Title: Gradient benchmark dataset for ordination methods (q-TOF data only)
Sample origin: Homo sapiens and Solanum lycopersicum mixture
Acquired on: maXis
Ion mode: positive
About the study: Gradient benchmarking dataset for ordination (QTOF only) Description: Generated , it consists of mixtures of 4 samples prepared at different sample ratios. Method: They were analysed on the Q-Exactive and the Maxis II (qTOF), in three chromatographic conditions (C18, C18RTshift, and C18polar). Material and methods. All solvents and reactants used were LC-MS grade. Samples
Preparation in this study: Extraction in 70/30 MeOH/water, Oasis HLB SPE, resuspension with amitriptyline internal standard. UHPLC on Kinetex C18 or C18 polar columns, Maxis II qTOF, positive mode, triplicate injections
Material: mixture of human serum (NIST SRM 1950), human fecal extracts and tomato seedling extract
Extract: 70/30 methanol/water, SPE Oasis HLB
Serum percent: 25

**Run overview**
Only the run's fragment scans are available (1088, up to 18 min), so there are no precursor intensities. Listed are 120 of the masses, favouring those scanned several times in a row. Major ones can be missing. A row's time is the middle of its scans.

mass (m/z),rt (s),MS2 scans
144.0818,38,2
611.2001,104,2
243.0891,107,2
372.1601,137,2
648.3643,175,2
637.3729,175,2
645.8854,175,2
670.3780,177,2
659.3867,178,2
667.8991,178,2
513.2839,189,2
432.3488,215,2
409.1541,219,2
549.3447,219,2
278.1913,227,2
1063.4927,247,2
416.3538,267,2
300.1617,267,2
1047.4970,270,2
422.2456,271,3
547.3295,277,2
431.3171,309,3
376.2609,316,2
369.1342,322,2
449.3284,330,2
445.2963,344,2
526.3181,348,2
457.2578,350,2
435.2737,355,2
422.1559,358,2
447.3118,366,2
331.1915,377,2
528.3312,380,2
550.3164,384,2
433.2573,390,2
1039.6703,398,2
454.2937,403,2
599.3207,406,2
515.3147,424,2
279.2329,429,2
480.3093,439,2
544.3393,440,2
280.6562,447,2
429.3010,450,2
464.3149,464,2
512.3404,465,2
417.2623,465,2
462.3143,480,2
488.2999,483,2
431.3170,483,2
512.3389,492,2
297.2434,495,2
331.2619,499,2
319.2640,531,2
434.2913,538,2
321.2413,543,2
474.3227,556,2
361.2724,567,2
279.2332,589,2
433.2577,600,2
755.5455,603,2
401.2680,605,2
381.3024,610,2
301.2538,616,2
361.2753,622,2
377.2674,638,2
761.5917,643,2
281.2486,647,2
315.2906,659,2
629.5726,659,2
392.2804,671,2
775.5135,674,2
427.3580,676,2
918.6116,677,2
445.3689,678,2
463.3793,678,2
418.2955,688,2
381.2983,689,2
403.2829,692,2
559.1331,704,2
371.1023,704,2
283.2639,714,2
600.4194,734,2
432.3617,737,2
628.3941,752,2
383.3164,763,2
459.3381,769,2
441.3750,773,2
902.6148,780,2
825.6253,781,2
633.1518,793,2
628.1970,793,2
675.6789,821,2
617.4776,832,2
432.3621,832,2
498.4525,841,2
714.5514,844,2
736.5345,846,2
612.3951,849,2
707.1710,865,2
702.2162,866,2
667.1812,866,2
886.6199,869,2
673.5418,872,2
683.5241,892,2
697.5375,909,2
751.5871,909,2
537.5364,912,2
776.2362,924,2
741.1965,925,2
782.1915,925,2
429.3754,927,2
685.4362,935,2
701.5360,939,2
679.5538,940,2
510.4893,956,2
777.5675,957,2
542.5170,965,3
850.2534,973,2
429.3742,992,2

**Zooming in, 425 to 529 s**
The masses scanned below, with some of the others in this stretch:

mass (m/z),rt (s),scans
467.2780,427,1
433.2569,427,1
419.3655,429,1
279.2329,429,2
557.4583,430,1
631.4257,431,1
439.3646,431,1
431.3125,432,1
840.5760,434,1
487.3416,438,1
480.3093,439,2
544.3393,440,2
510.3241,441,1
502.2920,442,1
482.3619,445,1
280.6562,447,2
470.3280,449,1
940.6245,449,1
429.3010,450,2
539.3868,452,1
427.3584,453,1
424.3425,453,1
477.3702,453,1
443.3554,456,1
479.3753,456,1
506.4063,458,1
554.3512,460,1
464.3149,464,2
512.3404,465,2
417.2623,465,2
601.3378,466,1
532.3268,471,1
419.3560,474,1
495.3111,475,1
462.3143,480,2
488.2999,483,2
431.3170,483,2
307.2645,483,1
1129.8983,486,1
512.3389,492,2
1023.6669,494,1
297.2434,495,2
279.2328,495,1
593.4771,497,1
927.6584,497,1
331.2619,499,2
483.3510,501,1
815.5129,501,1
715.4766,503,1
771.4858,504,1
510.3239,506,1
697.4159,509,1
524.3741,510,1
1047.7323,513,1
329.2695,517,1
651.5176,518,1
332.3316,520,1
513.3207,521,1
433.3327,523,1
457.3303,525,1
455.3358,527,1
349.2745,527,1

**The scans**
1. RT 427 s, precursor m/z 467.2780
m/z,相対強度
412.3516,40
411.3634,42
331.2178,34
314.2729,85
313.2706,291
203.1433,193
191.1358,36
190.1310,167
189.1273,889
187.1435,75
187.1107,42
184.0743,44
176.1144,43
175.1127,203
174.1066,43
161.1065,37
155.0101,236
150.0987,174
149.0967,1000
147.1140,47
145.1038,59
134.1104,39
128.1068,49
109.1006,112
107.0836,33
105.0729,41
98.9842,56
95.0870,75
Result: A weak lead: LPG 16:0, C22H45O9P, [M+H-H2O]+. This ion alone may not settle the call. Estimated probability 0.53.
Assigned peaks:
203.1433 C14H19O+
189.1273 C13H17O+
175.1127 C12H15O+
155.0101 C3H8O5P+
149.0967 C10H13O+
109.1006 C8H13+
98.9842 H4O4P+

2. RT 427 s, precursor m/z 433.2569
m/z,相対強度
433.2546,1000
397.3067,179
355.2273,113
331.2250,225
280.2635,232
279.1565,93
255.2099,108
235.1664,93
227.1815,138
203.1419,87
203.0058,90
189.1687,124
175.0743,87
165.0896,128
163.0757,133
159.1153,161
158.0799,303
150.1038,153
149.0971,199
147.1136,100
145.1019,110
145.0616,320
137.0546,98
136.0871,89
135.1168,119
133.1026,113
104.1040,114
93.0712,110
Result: Ion formula probably C23H38NaO6+. This scan alone may not settle the call.

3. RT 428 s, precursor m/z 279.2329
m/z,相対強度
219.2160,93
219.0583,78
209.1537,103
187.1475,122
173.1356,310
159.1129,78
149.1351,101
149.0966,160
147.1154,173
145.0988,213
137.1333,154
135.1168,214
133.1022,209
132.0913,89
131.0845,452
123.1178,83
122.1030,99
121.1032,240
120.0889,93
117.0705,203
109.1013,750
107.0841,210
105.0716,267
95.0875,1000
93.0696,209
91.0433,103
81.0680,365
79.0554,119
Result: The ion is C18H31O2+. This scan alone may not settle the call.

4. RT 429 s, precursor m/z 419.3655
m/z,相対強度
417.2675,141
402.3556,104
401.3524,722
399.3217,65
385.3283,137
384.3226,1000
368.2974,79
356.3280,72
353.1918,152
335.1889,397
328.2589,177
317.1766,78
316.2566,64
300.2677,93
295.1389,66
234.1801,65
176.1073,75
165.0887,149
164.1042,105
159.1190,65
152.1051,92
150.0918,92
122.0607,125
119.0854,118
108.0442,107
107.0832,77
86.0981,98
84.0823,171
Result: Ion formula probably C26H47N2O2+. This scan alone may not settle the call.

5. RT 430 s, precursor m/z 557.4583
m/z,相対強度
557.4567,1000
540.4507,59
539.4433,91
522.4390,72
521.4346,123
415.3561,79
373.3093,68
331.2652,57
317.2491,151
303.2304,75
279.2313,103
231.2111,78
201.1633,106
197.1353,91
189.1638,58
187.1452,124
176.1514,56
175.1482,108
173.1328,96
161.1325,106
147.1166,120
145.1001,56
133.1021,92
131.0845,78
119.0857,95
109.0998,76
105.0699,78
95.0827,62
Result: Ion formula probably C36H61O4+. This scan alone may not settle the call. Estimated probability 0.88.
Assigned peaks:
557.4567 precursor
539.4433 C36H59O3+
521.4346 C36H57O2+
415.3561 C28H47O2+
373.3093 C25H41O2+
317.2491 C21H33O2+
303.2304 C20H31O2+
279.2313 C18H31O2+
231.2111 C17H27+
201.1633 C15H21+
189.1638 C14H21+
175.1482 C13H19+
173.1328 C13H17+
161.1325 C12H17+
147.1166 C11H15+
133.1021 C10H13+
119.0857 C9H11+
105.0699 C8H9+

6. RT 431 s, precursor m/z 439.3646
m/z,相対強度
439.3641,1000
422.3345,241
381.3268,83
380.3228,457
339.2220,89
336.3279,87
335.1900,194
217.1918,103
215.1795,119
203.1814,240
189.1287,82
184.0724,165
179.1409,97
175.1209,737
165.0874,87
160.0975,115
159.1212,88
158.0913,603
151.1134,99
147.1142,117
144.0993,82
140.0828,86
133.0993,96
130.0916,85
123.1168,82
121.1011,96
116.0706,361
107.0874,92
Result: Likely the lipid FA 18:1 amide of arginine (C24H46N4O3, [M+H]+).

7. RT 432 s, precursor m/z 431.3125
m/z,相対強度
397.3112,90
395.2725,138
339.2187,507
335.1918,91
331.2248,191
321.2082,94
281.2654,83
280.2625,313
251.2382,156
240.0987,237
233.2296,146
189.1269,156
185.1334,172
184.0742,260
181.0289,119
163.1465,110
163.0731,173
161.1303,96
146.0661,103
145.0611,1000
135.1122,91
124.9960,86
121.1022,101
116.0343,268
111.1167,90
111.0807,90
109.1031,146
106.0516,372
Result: Tentatively N-3-hydroxy-13-methyl-hexadecanoyl glycyl-serine, CC(C)CCCCCCCCCCCC(O)CC(=O)NCC(=O)NC(CO)C(=O)O or a related isomer (C22H42N2O6, [M+H]+). This scan alone may not settle the call. Estimated probability 0.57.
Assigned peaks:
280.2625 C18H34NO+
251.2382 C17H31O+
189.1269 C13H17O+
185.1334 C14H17+
145.0611 C5H9N2O3+
135.1122 C5H15N2O2+
121.1022 C9H13+
116.0343 C4H6NO3+
111.1167 C8H15+
111.0807 C7H11O+
106.0516 C6H6N2+•

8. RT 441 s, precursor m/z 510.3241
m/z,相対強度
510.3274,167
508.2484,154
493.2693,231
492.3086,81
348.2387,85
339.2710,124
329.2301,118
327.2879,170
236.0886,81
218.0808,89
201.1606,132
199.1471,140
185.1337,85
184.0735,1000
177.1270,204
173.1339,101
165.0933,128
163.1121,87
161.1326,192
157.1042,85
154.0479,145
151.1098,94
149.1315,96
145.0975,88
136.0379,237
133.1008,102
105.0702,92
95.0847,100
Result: Fragments with one fitting formula: 163.1121 C11H15O+, 161.1326 C12H17+, 133.1008 C10H13+, 105.0702 C8H9+, 95.0847 C7H11+.

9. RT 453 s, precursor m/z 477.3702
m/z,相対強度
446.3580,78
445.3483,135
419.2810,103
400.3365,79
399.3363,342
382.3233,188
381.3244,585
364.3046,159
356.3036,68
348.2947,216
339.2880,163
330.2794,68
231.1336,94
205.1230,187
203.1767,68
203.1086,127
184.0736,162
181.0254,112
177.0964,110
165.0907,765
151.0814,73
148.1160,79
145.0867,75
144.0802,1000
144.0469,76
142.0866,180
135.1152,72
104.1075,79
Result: Ion formula probably C28H49N2O4+. Estimated probability 0.52.
Assigned peaks:
399.3363 C26H43N2O+
382.3233 C27H42O+•
339.2880 C21H39O3+
330.2794 C22H36NO+
231.1336 C10H19N2O4+
205.1230 C13H17O2+
181.0254 C7H5N2O4+
165.0907 C10H13O2+
145.0867 C7H13O3+
144.0802 C10H10N+
142.0866 C7H12NO2+
104.1075 C5H14NO+

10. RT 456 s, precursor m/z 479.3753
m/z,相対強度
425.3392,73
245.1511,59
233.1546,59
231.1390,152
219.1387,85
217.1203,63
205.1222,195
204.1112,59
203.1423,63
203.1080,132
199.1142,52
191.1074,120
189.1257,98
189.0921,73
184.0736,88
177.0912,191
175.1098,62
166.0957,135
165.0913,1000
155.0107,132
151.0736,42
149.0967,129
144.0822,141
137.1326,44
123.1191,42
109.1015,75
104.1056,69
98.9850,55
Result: C29H51O5+; most likely C29H50O5 as [M+H]+. No structure assigned. Estimated probability 0.93.
Assigned peaks:
233.1546 C15H21O2+
231.1390 C15H19O2+
219.1387 C14H19O2+
205.1222 C13H17O2+
203.1423 C14H19O+
191.1074 C12H15O2+
177.0912 C11H13O2+
165.0913 C10H13O2+
149.0967 C10H13O+
137.1326 C10H17+
109.1015 C8H13+
Candidates for C29H50O5 [M+H]+, with the chance of each:
Cc1c(C)c2c(c(C)c1O)CCC(C)(CCCC(C)CCCC(C)(O)CCC(O)C(C)(C)O)O2 29%
Cc1c(C)c2c(c(C)c1O)CCC(C)(CCCC(CO)CCCC(CO)CCCC(C)CO)O2 9%
CCC(O)C(O)CCC(C)(O)CCCC(C)CCCC1(C)CCc2c(C)c(O)c(C)c(C)c2O1 8%
other 54%

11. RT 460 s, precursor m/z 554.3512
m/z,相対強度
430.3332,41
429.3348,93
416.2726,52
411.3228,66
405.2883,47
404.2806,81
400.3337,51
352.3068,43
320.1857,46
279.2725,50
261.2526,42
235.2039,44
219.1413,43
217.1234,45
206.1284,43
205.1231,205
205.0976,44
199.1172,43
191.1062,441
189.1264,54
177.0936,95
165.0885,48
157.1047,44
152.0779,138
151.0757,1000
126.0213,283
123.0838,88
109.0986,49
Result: C30H52NO6S+; most likely C30H51NO6S as [M+H]+. No structure assigned. Estimated probability 0.95.
Assigned peaks:
429.3348 C28H45O3+
404.2806 C24H38NO4+
320.1857 C18H26NO4+
219.1413 C11H23O2S+
217.1234 C14H17O2+
205.1231 C13H17O2+
191.1062 C12H15O2+
177.0936 C8H17O2S+
157.1047 C9H17S+
151.0757 C9H11O2+
126.0213 C2H8NO3S+
Candidates for C30H51NO6S [M+H]+, with the chance of each:
Cc1c(O)cc2c(c1C)OC(C)(CCCC(C)CCCC(C)CCCC(C)C(=O)NCCS(=O)(=O)O)CC2 (in silico) 21%
other 79%

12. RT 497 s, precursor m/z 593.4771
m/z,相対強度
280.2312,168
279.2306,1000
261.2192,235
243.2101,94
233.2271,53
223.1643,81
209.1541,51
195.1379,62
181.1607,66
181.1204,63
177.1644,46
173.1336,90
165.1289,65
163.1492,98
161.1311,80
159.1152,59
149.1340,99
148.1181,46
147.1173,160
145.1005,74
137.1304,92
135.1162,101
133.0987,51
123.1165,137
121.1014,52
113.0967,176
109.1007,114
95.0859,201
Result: The ion is C36H65O6+. Estimated probability 1.00.
Assigned peaks:
279.2306 C18H31O2+
243.2101 C18H27+
233.2271 C17H29+
209.1541 C13H21O2+
195.1379 C12H19O2+
177.1644 C13H21+
147.1173 C11H15+
145.1005 C11H13+
135.1162 C10H15+
123.1165 C9H15+
121.1014 C9H13+
113.0967 C7H13O+
109.1007 C8H13+
95.0859 C7H11+

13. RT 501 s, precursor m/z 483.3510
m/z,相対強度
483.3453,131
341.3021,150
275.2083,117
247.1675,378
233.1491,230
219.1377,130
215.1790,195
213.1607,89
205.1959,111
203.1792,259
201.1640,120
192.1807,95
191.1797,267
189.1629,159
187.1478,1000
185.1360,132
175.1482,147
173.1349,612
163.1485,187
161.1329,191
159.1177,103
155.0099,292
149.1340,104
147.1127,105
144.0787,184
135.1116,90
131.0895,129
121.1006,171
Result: The ion is C31H47O4+. Estimated probability 1.00.
Assigned peaks:
483.3453 precursor
219.1377 C14H19O2+
215.1790 C16H23+
205.1959 C15H25+
203.1792 C15H23+
201.1640 C15H21+
191.1797 C14H23+
189.1629 C14H21+
187.1478 C14H19+
175.1482 C13H19+
163.1485 C12H19+
161.1329 C12H17+
159.1177 C12H15+
121.1006 C9H13+

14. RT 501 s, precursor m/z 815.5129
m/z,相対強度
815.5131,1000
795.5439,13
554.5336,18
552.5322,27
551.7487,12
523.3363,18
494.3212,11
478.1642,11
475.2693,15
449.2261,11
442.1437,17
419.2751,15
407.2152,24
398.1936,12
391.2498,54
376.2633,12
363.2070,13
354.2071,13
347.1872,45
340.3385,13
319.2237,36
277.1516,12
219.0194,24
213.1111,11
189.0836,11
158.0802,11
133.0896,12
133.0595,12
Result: Not annotated.

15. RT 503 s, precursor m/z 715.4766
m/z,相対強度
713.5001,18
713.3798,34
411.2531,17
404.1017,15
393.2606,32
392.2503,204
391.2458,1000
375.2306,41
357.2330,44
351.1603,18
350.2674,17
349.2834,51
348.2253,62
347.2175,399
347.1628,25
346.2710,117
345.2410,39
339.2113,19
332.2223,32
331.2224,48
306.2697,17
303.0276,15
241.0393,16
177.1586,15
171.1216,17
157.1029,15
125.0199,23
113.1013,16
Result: Ranked ion formulas (unconfirmed): C37H67N2O11+, score 0.10.

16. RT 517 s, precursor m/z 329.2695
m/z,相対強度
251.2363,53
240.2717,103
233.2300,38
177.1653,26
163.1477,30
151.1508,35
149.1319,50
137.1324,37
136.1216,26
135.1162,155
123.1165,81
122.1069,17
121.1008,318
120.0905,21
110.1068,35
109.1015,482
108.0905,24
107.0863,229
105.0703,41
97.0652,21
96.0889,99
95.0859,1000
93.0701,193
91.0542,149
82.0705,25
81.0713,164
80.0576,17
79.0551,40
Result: Tentatively Avocadene 1-acetate, C=CCCCCCCCCCCCC(O)CC(O)COC(C)=O or a related isomer (C19H36O4, [M+H]+). Estimated probability 0.64.
Assigned peaks:
251.2363 C17H31O+
149.1319 C11H17+
135.1162 C10H15+
123.1165 C9H15+
121.1008 C9H13+
109.1015 C8H13+
107.0863 C8H11+
105.0703 C8H9+
95.0859 C7H11+
93.0701 C7H9+
91.0542 C7H7+

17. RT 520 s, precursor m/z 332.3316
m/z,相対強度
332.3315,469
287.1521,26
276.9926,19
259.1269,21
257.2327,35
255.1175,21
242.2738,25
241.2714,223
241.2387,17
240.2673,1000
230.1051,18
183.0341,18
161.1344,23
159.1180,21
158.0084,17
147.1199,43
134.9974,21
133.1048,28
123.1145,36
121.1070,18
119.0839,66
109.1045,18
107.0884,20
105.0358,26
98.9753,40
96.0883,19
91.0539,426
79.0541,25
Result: Tentatively Benzyl-dimethyl-tetradecylammonium, CCCCCCCCCCCCCC[N+](C)(C)Cc1ccccc1 or a related isomer (C23H42N, [M]+). This scan alone may not settle the call. Estimated probability 0.60.
Assigned peaks:
332.3315 precursor
240.2673 C16H34N+
91.0539 C7H7+
Candidates for C23H42N [M]+, with the chance of each:
Benzyl-dimethyl-tetradecylammonium, CCCCCCCCCCCCCC[N+](C)(C)Cc1ccccc1 26%
other 74%

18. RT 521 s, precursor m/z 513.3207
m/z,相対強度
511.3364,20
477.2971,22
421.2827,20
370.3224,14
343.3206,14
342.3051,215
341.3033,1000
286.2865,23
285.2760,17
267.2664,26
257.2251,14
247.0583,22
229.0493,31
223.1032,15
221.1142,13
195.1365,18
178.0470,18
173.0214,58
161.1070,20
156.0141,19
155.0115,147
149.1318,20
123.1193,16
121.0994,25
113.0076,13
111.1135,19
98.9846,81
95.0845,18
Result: A weak lead: LPG 18:0, C24H49O9P, [M+H]+. Estimated probability 0.62.
Assigned peaks:
341.3033 C21H41O3+
173.0214 C3H10O6P+
98.9846 H4O4P+

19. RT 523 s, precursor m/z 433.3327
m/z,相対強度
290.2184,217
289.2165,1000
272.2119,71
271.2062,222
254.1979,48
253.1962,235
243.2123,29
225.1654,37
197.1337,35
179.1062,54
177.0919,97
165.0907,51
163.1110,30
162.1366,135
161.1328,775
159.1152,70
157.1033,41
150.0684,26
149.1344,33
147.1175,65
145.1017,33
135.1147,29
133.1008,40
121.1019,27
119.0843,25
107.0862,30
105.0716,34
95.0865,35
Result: [M+H]+ of C27H44O4; probably Chlorogenin, CC1CCC2(OC1)OC1CC3C4CC(O)C5CC(O)CCC5(C)C4CCC3(C)C1C2C or a near isomer. Estimated probability 0.86. Class: Prenol lipids.
Assigned peaks:
289.2165 C19H29O2+
271.2062 C19H27O+
179.1062 C11H15O2+
177.0919 C11H13O2+
165.0907 C10H13O2+
161.1328 C12H17+
147.1175 C11H15+
133.1008 C10H13+

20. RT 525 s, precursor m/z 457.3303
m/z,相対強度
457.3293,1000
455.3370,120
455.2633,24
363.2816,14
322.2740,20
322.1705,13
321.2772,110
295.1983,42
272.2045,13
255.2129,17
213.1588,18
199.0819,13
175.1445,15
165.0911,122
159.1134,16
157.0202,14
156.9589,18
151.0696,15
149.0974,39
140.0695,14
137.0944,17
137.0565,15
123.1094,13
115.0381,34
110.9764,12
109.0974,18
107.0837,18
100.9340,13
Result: Ion formula probably C29H45O4+. This scan alone may not settle the call.

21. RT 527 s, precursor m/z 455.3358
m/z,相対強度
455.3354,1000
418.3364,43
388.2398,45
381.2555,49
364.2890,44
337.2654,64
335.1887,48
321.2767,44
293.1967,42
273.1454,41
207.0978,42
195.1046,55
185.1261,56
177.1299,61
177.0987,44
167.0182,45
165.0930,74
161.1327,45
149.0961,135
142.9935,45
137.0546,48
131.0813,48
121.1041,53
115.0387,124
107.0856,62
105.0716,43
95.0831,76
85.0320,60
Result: Ion formula probably C24H48NaO6+. The call may need more than this one scan.

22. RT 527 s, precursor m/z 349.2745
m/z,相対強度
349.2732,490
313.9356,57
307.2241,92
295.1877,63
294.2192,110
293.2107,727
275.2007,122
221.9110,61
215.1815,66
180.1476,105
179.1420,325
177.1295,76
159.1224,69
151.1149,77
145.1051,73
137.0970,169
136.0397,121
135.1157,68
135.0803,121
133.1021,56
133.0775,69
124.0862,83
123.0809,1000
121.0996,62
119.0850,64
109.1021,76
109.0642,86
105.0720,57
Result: C22H37O3+; most likely C22H36O3 as [M+H]+. No structure assigned. This scan alone may not settle the call. Estimated probability 0.89.
Assigned peaks:
349.2732 precursor
294.2192 C18H30O3+•
293.2107 C18H29O3+
275.2007 C18H27O2+
137.0970 C9H13O+
135.0803 C9H11O+
133.1021 C10H13+
123.0809 C8H11O+
119.0850 C9H11+
109.1021 C8H13+
109.0642 C7H9O+
Candidates for C22H36O3 [M+H]+, with the chance of each:
12,15-Epoxy-13,14-dimethyleicosa-10,12,14-trienoic acid, CCCCCc1oc(C=CCCCCCCCCC(=O)O)c(C)c1C 45%
10-(4-octylfuran-3-yl)dec-8-enoic acid, CCCCCCCCc1cocc1CC=CCCCCCCC(=O)O 4%
other 51%

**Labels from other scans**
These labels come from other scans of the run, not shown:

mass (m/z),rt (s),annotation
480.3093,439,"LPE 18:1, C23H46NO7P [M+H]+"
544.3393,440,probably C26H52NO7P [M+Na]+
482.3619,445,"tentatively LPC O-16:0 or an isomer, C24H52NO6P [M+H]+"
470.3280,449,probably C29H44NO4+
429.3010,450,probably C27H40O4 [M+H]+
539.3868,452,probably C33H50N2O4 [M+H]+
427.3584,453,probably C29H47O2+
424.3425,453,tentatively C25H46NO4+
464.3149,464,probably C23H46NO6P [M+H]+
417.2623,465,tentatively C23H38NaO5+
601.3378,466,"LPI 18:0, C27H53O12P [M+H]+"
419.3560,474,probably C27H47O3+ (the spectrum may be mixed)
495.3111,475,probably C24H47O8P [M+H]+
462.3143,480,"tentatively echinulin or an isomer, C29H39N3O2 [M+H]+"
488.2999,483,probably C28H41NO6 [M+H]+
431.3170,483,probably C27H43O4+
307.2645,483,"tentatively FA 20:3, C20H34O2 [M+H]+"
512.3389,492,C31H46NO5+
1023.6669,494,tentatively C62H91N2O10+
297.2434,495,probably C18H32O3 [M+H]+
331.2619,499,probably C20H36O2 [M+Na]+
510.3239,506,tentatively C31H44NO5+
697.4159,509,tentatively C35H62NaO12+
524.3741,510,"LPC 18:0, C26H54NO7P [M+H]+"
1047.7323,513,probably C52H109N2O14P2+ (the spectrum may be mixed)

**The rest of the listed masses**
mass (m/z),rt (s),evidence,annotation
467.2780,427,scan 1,"tentatively LPG 16:0, C22H45O9P [M+H-H2O]+"
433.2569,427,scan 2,tentatively C23H38NaO6+
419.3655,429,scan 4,tentatively C26H47N2O2+
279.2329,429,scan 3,probably C18H31O2+
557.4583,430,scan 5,tentatively C36H61O4+
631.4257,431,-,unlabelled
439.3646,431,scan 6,"likely FA 18:1 amide of arginine, C24H46N4O3 [M+H]+"
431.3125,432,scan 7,"tentatively N-3-hydroxy-13-methyl-hexadecanoyl glycyl-serine or an isomer, C22H42N2O6 [M+H]+"
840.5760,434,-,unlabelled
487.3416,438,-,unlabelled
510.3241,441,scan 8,unlabelled
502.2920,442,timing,probably [M+Na]+ of the molecule that gives 480.3093 (LPE 18:1)
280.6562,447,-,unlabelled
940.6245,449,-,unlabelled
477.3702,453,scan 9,tentatively C28H49N2O4+
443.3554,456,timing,probably [M+H-2H2O]+ of the molecule that gives 479.3753 (C29H50O5)
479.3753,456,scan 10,probably C29H50O5 [M+H]+
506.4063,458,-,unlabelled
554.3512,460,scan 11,probably C30H51NO6S [M+H]+
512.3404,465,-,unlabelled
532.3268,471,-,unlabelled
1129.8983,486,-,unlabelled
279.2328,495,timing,probably [M+H-H2O]+ of the molecule that gives 297.2434 (C18H32O3)
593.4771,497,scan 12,C36H65O6+
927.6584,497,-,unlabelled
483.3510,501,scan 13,C31H47O4+
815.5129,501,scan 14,unlabelled
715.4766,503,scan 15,unlabelled
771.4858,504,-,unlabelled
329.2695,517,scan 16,"tentatively Avocadene 1-acetate or an isomer, C19H36O4 [M+H]+"
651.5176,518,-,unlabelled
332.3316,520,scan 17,"tentatively Benzyl-dimethyl-tetradecylammonium or an isomer, C23H42N [M]+, usually a lab contaminant"
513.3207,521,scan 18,"tentatively LPG 18:0, C24H49O9P [M+H]+"
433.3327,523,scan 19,"likely Chlorogenin or an isomer, C27H44O4 [M+H]+"
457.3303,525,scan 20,tentatively C29H45O4+
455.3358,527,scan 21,tentatively C24H48NaO6+
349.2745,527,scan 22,probably C22H36O3 [M+H]+

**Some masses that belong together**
- At 439 s, 2 masses probably come from one molecule, LPE 18:1 (C23H46NO7P): 480.3093 [M+H]+ and 502.2920 [M+Na]+.
- At 456 s, 2 masses probably come from one molecule, C29H50O5: 479.3753 [M+H]+ and 443.3554 [M+H-2H2O]+.
- At 495 s, 2 masses probably come from one molecule, C18H32O3: 297.2434 [M+H]+ and 279.2328 [M+H-H2O]+.